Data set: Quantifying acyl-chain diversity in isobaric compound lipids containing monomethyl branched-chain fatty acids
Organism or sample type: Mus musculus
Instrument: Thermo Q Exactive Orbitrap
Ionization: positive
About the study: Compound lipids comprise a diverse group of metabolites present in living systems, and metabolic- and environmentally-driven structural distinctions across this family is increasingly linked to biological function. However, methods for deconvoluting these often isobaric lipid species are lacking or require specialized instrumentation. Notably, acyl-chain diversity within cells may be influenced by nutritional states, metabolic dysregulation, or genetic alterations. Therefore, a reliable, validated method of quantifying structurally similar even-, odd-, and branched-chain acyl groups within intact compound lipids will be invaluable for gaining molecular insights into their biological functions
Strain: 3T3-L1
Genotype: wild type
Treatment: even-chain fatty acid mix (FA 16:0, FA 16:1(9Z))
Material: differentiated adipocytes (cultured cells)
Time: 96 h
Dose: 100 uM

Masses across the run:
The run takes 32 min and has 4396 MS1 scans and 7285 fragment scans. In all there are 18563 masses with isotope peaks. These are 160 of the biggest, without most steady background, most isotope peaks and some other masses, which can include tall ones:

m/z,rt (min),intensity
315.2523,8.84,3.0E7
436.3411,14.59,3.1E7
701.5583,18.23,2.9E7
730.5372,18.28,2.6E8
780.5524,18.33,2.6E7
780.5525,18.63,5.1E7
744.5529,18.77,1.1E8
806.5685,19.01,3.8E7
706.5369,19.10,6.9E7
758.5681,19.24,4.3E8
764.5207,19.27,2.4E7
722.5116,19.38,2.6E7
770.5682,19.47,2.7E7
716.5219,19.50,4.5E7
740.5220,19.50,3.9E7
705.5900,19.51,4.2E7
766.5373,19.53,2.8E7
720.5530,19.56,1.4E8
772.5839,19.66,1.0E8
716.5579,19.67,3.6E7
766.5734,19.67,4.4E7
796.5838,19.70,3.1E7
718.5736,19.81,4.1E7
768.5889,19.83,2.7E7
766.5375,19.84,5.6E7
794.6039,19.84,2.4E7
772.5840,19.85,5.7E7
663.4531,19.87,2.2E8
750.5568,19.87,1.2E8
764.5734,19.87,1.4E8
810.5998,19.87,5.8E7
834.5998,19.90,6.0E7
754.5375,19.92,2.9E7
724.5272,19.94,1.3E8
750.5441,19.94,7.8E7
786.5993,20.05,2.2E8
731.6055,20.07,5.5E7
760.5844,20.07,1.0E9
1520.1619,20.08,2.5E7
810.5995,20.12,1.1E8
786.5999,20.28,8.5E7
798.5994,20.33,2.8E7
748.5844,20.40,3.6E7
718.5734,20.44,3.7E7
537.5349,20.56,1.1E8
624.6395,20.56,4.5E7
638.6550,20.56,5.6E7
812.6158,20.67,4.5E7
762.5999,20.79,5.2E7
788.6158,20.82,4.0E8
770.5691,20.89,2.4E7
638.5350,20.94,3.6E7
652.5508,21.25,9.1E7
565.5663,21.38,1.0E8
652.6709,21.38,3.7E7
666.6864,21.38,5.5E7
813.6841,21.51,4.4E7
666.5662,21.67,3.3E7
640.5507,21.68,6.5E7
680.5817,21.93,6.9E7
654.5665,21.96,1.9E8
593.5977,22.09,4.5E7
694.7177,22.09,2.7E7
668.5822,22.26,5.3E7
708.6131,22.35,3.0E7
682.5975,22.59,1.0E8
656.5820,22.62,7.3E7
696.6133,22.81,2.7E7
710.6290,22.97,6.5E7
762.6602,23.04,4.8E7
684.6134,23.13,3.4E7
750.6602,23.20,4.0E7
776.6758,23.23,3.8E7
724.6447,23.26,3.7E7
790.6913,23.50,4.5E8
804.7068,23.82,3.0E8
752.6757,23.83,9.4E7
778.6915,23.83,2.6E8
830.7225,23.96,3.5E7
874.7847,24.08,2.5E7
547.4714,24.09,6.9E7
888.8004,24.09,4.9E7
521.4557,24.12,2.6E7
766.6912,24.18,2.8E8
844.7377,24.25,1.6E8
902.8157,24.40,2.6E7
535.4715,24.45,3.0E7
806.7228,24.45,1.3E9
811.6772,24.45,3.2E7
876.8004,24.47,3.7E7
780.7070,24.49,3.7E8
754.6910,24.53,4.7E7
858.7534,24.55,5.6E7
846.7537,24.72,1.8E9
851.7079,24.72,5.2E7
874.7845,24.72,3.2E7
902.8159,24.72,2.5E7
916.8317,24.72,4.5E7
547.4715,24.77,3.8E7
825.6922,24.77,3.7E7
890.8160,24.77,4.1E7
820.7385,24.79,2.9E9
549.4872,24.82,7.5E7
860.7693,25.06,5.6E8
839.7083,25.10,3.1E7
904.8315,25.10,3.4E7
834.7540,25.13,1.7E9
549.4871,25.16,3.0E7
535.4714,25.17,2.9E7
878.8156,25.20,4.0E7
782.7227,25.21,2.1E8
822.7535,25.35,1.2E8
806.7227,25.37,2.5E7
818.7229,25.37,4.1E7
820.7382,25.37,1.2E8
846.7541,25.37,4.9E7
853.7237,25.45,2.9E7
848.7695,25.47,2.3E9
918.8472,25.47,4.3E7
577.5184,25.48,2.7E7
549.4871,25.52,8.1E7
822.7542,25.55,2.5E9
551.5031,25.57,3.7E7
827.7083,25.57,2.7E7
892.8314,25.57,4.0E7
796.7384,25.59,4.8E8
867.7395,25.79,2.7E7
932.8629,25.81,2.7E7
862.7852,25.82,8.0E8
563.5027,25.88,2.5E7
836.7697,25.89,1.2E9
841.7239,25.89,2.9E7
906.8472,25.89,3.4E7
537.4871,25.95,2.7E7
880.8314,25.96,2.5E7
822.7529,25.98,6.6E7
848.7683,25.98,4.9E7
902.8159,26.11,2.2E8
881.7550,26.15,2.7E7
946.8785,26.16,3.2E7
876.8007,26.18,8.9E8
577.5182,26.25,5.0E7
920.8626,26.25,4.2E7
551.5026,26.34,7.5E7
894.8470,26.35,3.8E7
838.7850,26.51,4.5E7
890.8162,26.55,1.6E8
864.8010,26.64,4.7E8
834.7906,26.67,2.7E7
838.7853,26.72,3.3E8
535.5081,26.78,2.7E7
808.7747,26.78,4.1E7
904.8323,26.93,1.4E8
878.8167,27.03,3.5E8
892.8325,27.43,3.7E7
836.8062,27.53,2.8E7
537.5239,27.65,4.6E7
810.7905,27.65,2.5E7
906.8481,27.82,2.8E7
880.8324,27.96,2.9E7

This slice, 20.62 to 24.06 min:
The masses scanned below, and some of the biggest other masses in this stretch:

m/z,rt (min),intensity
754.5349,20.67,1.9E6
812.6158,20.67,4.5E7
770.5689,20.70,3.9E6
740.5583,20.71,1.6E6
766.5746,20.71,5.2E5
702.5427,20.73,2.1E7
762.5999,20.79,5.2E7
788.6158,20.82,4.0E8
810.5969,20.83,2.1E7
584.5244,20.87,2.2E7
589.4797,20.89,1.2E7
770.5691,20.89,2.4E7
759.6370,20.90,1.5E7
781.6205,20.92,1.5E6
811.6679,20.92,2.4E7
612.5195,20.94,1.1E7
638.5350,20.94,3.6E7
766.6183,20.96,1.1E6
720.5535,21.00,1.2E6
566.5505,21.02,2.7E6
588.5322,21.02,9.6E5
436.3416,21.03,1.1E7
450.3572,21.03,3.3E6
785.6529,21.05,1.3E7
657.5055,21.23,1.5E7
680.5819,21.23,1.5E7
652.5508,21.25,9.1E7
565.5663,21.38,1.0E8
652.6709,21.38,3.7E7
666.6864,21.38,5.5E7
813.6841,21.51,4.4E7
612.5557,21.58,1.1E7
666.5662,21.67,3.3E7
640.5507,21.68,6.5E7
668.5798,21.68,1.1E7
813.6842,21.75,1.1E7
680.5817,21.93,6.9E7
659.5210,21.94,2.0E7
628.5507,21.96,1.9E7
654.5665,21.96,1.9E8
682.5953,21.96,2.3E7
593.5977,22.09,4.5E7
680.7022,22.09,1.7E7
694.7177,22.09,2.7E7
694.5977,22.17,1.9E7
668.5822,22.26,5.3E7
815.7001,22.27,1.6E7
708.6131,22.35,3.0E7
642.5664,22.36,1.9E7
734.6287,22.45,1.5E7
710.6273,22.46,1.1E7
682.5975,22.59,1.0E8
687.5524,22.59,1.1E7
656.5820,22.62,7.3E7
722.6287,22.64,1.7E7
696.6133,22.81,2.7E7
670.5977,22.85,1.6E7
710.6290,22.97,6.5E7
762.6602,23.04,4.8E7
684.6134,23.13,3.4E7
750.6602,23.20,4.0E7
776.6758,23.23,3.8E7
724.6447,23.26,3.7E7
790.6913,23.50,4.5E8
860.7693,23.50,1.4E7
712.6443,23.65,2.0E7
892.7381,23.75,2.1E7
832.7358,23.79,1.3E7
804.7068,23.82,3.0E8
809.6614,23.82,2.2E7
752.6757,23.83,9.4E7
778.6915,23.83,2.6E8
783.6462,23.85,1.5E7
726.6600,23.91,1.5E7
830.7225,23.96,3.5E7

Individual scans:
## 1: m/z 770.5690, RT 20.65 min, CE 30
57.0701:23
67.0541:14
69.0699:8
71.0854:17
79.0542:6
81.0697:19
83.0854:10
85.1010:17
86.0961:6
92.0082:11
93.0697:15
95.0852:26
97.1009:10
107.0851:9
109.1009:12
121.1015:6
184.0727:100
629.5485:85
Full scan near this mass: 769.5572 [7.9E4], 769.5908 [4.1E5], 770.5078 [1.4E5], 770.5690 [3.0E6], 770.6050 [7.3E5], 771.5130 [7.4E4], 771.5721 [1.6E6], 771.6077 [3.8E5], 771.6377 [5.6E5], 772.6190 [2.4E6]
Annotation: Ion formula C43H81NO8P+; adduct and structure open.

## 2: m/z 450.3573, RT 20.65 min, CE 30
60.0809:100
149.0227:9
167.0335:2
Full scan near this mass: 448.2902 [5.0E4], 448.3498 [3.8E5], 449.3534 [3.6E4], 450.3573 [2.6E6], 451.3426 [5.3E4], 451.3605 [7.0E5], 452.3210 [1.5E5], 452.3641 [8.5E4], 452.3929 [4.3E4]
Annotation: Fragment formulas: 149.0227 C8H5O3+, 60.0809 C3H10N+. Ion formula C27H48NO4+; adduct and structure open.

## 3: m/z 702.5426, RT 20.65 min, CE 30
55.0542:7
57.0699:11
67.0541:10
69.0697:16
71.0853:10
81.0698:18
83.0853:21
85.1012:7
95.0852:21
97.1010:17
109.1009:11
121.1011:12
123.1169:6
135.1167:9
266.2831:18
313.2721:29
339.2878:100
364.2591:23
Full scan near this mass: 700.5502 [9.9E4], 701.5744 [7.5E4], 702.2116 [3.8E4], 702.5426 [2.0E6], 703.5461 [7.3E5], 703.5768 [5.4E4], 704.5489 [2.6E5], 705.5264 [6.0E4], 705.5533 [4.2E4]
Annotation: Ion formula C39H77NO7P+; adduct and structure open.

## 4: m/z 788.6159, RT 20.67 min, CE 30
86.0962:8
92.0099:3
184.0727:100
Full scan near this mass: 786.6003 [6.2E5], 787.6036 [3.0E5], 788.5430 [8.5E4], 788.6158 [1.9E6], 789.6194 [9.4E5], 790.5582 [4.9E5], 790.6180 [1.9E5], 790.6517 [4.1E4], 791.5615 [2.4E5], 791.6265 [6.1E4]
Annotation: Fragments are those of a phosphatidylcholine. Mass fits PC 36:1, C44H86NO8P, as [M+H]+. Sum composition; the individual chains are not resolved.

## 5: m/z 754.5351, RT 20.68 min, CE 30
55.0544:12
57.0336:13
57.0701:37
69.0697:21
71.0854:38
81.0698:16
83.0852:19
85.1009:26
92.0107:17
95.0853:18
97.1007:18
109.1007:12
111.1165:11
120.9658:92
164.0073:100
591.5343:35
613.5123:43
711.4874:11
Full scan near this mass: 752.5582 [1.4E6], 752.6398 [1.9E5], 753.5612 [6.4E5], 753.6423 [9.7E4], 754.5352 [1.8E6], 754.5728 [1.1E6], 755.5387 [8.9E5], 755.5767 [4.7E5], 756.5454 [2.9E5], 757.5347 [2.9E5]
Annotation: Ion C40H78NNaO8P+, likely [M+Na]+ of C40H78NO8P; structure open.

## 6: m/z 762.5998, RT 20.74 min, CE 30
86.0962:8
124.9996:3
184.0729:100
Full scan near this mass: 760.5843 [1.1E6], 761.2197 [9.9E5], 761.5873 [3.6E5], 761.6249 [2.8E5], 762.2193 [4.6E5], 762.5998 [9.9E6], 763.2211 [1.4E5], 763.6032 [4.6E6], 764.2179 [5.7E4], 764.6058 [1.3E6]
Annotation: Lipid PC 34:0 (C42H84NO8P, [M+H]+); chains and positions are not fixed.

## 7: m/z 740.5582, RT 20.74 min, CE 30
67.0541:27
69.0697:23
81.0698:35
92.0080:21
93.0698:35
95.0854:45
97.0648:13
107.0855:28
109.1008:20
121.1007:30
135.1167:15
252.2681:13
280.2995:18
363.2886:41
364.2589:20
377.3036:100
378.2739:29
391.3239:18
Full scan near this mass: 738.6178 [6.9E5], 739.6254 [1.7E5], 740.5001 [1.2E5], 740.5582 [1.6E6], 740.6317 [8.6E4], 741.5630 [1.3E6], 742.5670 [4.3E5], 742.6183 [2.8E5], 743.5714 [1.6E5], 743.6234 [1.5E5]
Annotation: Ion formula C42H79NO7P+; adduct and structure open.

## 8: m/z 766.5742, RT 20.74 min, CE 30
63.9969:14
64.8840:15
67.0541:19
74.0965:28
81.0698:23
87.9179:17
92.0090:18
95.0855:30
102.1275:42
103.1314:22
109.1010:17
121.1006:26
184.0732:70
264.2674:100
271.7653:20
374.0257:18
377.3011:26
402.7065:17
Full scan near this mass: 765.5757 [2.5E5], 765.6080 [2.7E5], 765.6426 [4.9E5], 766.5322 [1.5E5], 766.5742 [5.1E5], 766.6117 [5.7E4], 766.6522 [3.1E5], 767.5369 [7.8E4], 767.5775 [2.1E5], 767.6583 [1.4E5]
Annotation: Fragment formulas: 264.2674 C18H34N+, 184.0732 C5H15NO4P+, 102.1275 C6H16N+. Ion formula probably C44H81NO7P+. The spectrum may be mixed.

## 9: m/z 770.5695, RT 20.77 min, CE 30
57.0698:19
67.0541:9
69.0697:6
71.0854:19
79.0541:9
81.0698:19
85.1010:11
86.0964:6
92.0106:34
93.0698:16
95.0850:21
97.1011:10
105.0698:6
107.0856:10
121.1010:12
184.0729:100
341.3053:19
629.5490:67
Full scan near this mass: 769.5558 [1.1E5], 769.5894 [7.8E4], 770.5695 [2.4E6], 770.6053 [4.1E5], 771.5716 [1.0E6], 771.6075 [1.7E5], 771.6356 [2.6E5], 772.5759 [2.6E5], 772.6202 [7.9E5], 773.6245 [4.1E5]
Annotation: Fragment formulas: 629.5490 C41H73O4+, 184.0729 C5H15NO4P+, 95.0850 C7H11+. Ion formula C43H81NO8P+; adduct and structure open.

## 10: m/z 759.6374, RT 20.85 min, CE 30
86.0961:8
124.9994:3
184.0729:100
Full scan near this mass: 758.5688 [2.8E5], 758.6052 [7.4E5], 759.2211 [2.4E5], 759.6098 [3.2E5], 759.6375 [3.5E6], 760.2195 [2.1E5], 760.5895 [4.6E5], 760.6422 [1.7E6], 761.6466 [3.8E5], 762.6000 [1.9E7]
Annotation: [M+H]+ of SM 38:1;O2, C43H87N2O6P (rule-based lipid annotation). Sum composition; the individual chains are not resolved.

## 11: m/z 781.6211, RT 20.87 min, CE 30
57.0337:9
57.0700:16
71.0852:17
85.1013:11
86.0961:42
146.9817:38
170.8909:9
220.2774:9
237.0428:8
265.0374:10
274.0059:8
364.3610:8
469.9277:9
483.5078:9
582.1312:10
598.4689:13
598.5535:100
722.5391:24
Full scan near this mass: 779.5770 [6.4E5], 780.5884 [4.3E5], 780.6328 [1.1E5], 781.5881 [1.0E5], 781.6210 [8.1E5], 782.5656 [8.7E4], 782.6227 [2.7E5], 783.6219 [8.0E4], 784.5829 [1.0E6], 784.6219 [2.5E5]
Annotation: Appears at about the same time as scan 10, and the two masses fit one molecule, C43H87N2O6P, as [M+H]+ there and [M+Na]+ here. So this ion is probably C43H87N2NaO6P+.

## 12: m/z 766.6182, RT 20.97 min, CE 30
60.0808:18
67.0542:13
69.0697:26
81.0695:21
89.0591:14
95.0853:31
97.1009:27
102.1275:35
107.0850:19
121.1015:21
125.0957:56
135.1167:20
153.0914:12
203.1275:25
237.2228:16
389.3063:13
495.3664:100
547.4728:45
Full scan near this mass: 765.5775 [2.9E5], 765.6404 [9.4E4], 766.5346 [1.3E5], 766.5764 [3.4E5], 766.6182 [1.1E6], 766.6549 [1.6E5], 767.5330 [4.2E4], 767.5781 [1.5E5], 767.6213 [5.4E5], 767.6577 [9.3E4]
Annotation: Assigned product ions: 495.3664 C29H51O6+, 203.1275 C10H19O4+, 125.0957 C8H13O+, 97.1009 C7H13+, 95.0853 C7H11+, 69.0697 C5H9+. Ion formula probably C45H84NO8+.

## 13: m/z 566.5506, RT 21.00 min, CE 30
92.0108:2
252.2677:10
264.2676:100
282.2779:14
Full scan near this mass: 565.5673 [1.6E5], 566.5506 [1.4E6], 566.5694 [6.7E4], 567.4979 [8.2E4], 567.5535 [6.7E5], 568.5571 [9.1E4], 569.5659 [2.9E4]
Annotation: [M+H]+ of Cer 18:1;O2/18:0, C36H71NO3 (rule-based lipid annotation).

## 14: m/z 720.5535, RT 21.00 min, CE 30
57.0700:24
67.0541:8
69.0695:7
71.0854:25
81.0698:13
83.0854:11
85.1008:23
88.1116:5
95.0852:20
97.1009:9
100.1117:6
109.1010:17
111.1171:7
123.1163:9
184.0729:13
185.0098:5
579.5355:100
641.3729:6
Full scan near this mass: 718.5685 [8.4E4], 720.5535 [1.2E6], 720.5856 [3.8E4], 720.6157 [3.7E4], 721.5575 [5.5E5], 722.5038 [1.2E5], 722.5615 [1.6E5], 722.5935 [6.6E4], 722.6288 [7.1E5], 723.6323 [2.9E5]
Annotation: Ion formula C39H79NO8P+; adduct and structure open.

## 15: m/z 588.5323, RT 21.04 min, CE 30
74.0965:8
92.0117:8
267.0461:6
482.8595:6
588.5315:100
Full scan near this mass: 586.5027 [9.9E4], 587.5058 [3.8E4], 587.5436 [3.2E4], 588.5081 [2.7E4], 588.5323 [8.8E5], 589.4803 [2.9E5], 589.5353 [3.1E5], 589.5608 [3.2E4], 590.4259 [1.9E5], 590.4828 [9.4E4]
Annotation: Elutes with scan 13, and together they fit one molecule, C36H71NO3, as [M+H]+ there and [M+Na]+ here. So this ion is probably C36H71NNaO3+.

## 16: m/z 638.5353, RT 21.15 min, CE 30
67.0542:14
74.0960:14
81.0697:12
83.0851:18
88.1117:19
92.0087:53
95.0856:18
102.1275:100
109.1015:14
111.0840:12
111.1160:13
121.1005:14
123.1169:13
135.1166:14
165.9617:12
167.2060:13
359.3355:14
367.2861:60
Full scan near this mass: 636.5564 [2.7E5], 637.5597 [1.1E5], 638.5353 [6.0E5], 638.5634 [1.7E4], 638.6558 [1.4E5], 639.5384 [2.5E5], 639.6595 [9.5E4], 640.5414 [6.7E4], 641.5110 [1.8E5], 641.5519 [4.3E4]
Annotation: Ion formula C38H72NO6+; adduct and structure open. A better scan would help confirm this.

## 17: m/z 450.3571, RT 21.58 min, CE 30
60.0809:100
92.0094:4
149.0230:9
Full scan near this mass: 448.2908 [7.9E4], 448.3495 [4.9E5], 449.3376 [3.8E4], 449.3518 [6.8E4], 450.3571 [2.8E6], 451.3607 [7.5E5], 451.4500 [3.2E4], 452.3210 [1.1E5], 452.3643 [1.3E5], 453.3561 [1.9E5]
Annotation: Ion formula C27H48NO4+; adduct and structure open.

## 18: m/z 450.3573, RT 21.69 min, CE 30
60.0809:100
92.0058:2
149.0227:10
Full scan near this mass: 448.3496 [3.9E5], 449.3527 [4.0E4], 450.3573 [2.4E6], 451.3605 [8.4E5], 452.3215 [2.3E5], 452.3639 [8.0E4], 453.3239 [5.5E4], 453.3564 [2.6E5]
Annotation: Fragment formulas: 149.0227 C8H5O3+, 60.0809 C3H10N+. Ion formula C27H48NO4+; adduct and structure open.

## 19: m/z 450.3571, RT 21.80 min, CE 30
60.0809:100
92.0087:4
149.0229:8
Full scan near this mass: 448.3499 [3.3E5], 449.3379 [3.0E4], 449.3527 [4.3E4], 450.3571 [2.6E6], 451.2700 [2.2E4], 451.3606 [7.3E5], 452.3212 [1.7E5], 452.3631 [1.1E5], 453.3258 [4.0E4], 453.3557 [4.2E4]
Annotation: Fragments: 149.0229 C8H5O3+, 60.0809 C3H10N+. Ion formula C27H48NO4+; adduct and structure open.

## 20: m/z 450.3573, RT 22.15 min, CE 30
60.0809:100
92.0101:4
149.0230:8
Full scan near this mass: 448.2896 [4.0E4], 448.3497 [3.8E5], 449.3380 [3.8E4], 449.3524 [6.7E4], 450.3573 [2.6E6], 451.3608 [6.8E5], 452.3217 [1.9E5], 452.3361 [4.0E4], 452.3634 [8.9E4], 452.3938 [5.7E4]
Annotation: Fragments: 149.0230 C8H5O3+, 60.0809 C3H10N+. Ion formula C27H48NO4+; adduct and structure open.

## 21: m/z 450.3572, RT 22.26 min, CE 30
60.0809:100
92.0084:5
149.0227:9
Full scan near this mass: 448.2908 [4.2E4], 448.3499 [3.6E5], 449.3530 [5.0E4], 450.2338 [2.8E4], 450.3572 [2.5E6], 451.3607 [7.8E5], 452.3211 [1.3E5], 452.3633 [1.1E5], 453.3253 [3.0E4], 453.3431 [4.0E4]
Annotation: Ion formula C27H48NO4+; adduct and structure open.

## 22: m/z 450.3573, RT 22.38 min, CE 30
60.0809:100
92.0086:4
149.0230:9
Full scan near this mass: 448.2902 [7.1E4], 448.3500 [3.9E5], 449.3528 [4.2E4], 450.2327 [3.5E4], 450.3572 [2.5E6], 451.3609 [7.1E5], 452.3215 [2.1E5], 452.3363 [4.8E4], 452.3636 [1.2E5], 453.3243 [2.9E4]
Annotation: Ion formula C27H48NO4+; adduct and structure open. A better scan would help confirm this.

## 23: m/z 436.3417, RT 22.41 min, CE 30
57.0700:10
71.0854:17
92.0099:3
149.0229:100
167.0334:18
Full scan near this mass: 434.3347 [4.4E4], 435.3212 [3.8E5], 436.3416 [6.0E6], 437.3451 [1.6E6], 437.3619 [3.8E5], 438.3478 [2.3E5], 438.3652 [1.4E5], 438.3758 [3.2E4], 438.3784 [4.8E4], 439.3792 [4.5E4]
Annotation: Ion C26H46NO4+, likely [M+NH4]+ of C26H42O4; structure open. Class: Benzene and substituted derivatives.
Candidates for C26H42O4 [M+NH4]+, with the chance of each:
- 11% Dinonyl phthalate, CCCCCCCCCOC(=O)c1ccccc1C(=O)OCCCCCCCCC
- 5% Octyl decyl phthalate, CCCCCCCCCCOC(=O)c1ccccc1C(=O)OCCCCCCCC
- 4% 1-O-heptyl 2-O-undecyl benzene-1,2-dicarboxylate, CCCCCCCCCCCOC(=O)c1ccccc1C(=O)OCCCCCCC
- 3% bis(2-ethylheptyl) benzene-1,2-dicarboxylate, CCCCCC(CC)COC(=O)c1ccccc1C(=O)OCC(CC)CCCCC
- 77% other

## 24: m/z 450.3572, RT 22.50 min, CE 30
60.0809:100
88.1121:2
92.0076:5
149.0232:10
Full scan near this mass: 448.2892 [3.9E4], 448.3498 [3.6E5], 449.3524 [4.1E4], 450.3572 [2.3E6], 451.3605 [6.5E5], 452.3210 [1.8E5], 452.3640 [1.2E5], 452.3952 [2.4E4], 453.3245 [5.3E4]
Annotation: Ion formula C27H48NO4+; adduct and structure open.

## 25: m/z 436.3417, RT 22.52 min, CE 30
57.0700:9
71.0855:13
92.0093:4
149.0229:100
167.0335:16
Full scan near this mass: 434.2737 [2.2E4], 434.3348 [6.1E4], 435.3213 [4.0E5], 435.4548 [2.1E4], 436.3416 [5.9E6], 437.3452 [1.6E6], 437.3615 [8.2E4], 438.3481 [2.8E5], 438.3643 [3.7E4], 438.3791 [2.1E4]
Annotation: Ion C26H46NO4+, likely [M+NH4]+ of C26H42O4; structure open.
Candidates for C26H42O4 [M+NH4]+, with the chance of each:
- 11% Dinonyl phthalate, CCCCCCCCCOC(=O)c1ccccc1C(=O)OCCCCCCCCC
- 5% Octyl decyl phthalate, CCCCCCCCCCOC(=O)c1ccccc1C(=O)OCCCCCCCC
- 4% 1-O-heptyl 2-O-undecyl benzene-1,2-dicarboxylate, CCCCCCCCCCCOC(=O)c1ccccc1C(=O)OCCCCCCC
- 3% bis(2-ethylheptyl) benzene-1,2-dicarboxylate, CCCCCC(CC)COC(=O)c1ccccc1C(=O)OCC(CC)CCCCC
- 77% other

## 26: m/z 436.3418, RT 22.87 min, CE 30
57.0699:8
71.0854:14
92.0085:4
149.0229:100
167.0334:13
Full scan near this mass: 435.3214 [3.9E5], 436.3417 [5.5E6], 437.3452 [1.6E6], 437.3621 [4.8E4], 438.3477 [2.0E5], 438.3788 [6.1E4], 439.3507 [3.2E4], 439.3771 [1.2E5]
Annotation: Assigned product ions: 167.0334 C8H7O4+, 149.0229 C8H5O3+, 71.0854 C5H11+. Ion C26H46NO4+, likely [M+NH4]+ of C26H42O4; structure open.
Candidates for C26H42O4 [M+NH4]+, with the chance of each:
- 11% Dinonyl phthalate, CCCCCCCCCOC(=O)c1ccccc1C(=O)OCCCCCCCCC
- 5% Octyl decyl phthalate, CCCCCCCCCCOC(=O)c1ccccc1C(=O)OCCCCCCCC
- 4% 1-O-heptyl 2-O-undecyl benzene-1,2-dicarboxylate, CCCCCCCCCCCOC(=O)c1ccccc1C(=O)OCCCCCCC
- 3% bis(2-ethylheptyl) benzene-1,2-dicarboxylate, CCCCCC(CC)COC(=O)c1ccccc1C(=O)OCC(CC)CCCCC
- 77% other

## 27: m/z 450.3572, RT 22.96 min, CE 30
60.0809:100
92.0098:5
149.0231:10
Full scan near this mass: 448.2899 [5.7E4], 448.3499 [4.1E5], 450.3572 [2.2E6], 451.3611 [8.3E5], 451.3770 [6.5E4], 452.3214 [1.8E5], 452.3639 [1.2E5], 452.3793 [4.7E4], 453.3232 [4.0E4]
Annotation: Ion formula C27H48NO4+; adduct and structure open.

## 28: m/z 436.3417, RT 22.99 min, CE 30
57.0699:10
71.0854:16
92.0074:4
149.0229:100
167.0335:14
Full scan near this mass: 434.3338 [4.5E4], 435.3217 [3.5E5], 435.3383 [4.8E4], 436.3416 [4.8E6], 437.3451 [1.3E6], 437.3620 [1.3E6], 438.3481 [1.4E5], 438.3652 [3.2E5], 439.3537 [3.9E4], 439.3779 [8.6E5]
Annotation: Ion C26H46NO4+, likely [M+NH4]+ of C26H42O4; structure open. Class: Benzene and substituted derivatives.
Candidates for C26H42O4 [M+NH4]+, with the chance of each:
- 11% Dinonyl phthalate, CCCCCCCCCOC(=O)c1ccccc1C(=O)OCCCCCCCCC
- 5% Octyl decyl phthalate, CCCCCCCCCCOC(=O)c1ccccc1C(=O)OCCCCCCCC
- 4% 1-O-heptyl 2-O-undecyl benzene-1,2-dicarboxylate, CCCCCCCCCCCOC(=O)c1ccccc1C(=O)OCCCCCCC
- 3% bis(2-ethylheptyl) benzene-1,2-dicarboxylate, CCCCCC(CC)COC(=O)c1ccccc1C(=O)OCC(CC)CCCCC
- 77% other

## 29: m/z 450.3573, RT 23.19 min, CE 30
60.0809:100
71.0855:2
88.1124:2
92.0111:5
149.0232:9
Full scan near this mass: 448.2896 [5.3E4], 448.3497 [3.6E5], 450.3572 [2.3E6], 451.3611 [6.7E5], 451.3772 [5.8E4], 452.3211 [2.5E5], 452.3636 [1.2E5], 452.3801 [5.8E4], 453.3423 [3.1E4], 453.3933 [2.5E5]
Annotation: Ion formula C27H48NO4+; adduct and structure open.

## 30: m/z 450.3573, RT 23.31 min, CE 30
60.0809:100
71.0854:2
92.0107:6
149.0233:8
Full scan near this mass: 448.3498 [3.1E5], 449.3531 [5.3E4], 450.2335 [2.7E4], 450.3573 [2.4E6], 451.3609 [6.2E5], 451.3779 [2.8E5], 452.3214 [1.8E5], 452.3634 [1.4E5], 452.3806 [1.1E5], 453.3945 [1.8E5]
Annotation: Ion formula C27H48NO4+; adduct and structure open. A better scan would help confirm this.

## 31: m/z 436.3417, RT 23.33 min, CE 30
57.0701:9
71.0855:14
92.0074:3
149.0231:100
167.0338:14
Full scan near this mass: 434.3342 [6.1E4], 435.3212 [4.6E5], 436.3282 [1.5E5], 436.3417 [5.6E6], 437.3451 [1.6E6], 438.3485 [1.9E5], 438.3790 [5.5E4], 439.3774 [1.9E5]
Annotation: Fragments: 167.0338 C8H7O4+, 149.0231 C8H5O3+, 71.0855 C5H11+, 57.0701 C4H9+. Ion C26H46NO4+, likely [M+NH4]+ of C26H42O4; structure open. Class: Benzene and substituted derivatives.
Candidates for C26H42O4 [M+NH4]+, with the chance of each:
- 11% Dinonyl phthalate, CCCCCCCCCOC(=O)c1ccccc1C(=O)OCCCCCCCCC
- 5% Octyl decyl phthalate, CCCCCCCCCCOC(=O)c1ccccc1C(=O)OCCCCCCCC
- 4% 1-O-heptyl 2-O-undecyl benzene-1,2-dicarboxylate, CCCCCCCCCCCOC(=O)c1ccccc1C(=O)OCCCCCCC
- 3% bis(2-ethylheptyl) benzene-1,2-dicarboxylate, CCCCCC(CC)COC(=O)c1ccccc1C(=O)OCC(CC)CCCCC
- 77% other

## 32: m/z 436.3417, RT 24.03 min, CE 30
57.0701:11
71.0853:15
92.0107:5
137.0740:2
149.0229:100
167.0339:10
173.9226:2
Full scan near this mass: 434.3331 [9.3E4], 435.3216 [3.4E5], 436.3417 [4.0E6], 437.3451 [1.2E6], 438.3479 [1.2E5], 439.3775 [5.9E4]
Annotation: Ion C26H46NO4+, likely [M+NH4]+ of C26H42O4; structure open. Class: Benzene and substituted derivatives.
Candidates for C26H42O4 [M+NH4]+, with the chance of each:
- 11% Dinonyl phthalate, CCCCCCCCCOC(=O)c1ccccc1C(=O)OCCCCCCCCC
- 5% Octyl decyl phthalate, CCCCCCCCCCOC(=O)c1ccccc1C(=O)OCCCCCCCC
- 4% 1-O-heptyl 2-O-undecyl benzene-1,2-dicarboxylate, CCCCCCCCCCCOC(=O)c1ccccc1C(=O)OCCCCCCC
- 3% bis(2-ethylheptyl) benzene-1,2-dicarboxylate, CCCCCC(CC)COC(=O)c1ccccc1C(=O)OCC(CC)CCCCC
- 77% other

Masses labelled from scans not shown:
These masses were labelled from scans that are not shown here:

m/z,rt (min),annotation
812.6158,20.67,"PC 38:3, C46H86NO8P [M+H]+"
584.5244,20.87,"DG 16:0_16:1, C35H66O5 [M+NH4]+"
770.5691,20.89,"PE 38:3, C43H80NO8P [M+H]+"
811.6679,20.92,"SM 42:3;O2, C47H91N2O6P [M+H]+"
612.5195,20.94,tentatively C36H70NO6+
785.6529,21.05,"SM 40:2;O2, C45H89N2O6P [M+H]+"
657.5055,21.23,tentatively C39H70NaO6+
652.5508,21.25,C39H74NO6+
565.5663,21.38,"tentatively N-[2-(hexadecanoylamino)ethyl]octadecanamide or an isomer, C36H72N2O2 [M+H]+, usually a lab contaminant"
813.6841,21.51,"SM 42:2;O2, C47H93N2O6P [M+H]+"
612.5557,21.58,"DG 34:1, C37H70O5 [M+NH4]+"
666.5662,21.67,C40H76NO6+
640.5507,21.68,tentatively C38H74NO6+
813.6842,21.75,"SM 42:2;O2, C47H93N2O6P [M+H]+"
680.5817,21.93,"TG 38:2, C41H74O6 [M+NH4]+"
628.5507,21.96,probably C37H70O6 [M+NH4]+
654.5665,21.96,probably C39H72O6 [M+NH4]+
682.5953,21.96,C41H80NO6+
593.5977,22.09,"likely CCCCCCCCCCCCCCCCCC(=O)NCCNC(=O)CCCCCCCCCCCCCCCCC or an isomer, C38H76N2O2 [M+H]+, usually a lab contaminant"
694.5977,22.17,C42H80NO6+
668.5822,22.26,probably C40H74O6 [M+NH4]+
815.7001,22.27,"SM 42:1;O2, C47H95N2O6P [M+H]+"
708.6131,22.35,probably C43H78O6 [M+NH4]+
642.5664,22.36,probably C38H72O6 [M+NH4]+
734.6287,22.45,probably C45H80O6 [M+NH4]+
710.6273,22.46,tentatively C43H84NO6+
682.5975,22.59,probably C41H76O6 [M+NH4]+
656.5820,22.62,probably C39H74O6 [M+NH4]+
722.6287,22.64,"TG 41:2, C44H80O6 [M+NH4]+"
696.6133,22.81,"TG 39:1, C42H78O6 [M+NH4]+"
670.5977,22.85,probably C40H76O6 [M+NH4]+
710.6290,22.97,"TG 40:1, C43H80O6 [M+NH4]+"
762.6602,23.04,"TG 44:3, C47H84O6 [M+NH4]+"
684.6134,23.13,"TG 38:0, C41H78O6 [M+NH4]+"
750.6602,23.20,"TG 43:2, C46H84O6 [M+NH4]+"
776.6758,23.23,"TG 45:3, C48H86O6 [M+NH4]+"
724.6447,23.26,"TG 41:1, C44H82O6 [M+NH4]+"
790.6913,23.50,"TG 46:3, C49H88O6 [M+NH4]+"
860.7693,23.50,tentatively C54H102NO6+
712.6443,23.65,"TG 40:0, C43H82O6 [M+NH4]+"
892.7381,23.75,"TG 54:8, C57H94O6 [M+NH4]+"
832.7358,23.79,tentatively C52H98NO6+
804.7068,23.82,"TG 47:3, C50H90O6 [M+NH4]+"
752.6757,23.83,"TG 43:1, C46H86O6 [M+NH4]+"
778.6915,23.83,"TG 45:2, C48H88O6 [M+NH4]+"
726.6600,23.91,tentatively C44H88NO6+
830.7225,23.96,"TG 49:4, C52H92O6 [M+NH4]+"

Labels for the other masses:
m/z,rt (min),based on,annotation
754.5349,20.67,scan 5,probably C40H78NO8P [M+Na]+
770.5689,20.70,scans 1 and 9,C43H81NO8P+
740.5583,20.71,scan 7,C42H79NO7P+
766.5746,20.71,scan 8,tentatively C44H81NO7P+ (the spectrum may be mixed)
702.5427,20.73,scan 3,C39H77NO7P+
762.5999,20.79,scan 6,"PC 34:0, C42H84NO8P [M+H]+"
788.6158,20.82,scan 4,"PC 36:1, C44H86NO8P [M+H]+"
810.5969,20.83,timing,probably [M+Na]+ of the molecule that gives 788.6158 (PC 36:1)
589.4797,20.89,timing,probably [M+Na]+ of the molecule that gives 584.5244 (DG 16:0_16:1)
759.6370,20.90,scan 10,"SM 38:1;O2, C43H87N2O6P [M+H]+"
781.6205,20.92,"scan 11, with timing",probably [M+Na]+ of the molecule that gives 759.6370 (SM 38:1;O2)
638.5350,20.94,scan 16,probably C38H72NO6+
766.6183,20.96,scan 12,tentatively C45H84NO8+
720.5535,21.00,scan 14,C39H79NO8P+
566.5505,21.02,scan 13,"Cer 18:1;O2/18:0, C36H71NO3 [M+H]+"
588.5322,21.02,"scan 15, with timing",probably [M+Na]+ of the molecule that gives 566.5505 (Cer 18:1;O2/18:0)
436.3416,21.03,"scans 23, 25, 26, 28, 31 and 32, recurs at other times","probably C26H42O4 [M+NH4]+ (perhaps background, or a peak's tail)"
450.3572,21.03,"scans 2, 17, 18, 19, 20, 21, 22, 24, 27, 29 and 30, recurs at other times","C27H48NO4+ (perhaps background, or a peak's tail)"
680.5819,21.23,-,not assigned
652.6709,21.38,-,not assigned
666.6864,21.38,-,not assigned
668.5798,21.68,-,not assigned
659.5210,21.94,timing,probably [M+Na]+ of the molecule that gives 654.5665 (C39H72O6)
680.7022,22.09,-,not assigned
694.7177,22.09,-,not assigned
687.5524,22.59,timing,probably [M+Na]+ of the molecule that gives 682.5975 (C41H76O6)
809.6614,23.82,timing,probably [M+Na]+ of the molecule that gives 804.7068 (TG 47:3)
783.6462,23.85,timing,probably [M+Na]+ of the molecule that gives 778.6915 (TG 45:2)

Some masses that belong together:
- At 20.82 min, 2 masses probably come from one molecule, PC 36:1 (C44H86NO8P): 788.6158 [M+H]+ and 810.5969 [M+Na]+.
- At 20.87 min, 2 masses probably come from one molecule, DG 16:0_16:1 (C35H66O5): 584.5244 [M+NH4]+ and 589.4797 [M+Na]+.
- At 20.90 min, 2 masses probably come from one molecule, SM 38:1;O2 (C43H87N2O6P): 759.6370 [M+H]+ and 781.6205 [M+Na]+.
- At 21.02 min, 2 masses probably come from one molecule, Cer 18:1;O2/18:0 (C36H71NO3): 566.5505 [M+H]+ and 588.5322 [M+Na]+.
- At 21.96 min, 2 masses probably come from one molecule, C39H72O6: 654.5665 [M+NH4]+ and 659.5210 [M+Na]+.
- At 22.59 min, 2 masses probably come from one molecule, C41H76O6: 682.5975 [M+NH4]+ and 687.5524 [M+Na]+.
- At 23.82 min, 2 masses probably come from one molecule, TG 47:3 (C50H90O6): 804.7068 [M+NH4]+ and 809.6614 [M+Na]+.
- At 23.83 min, 2 masses probably come from one molecule, TG 45:2 (C48H88O6): 778.6915 [M+NH4]+ and 783.6462 [M+Na]+.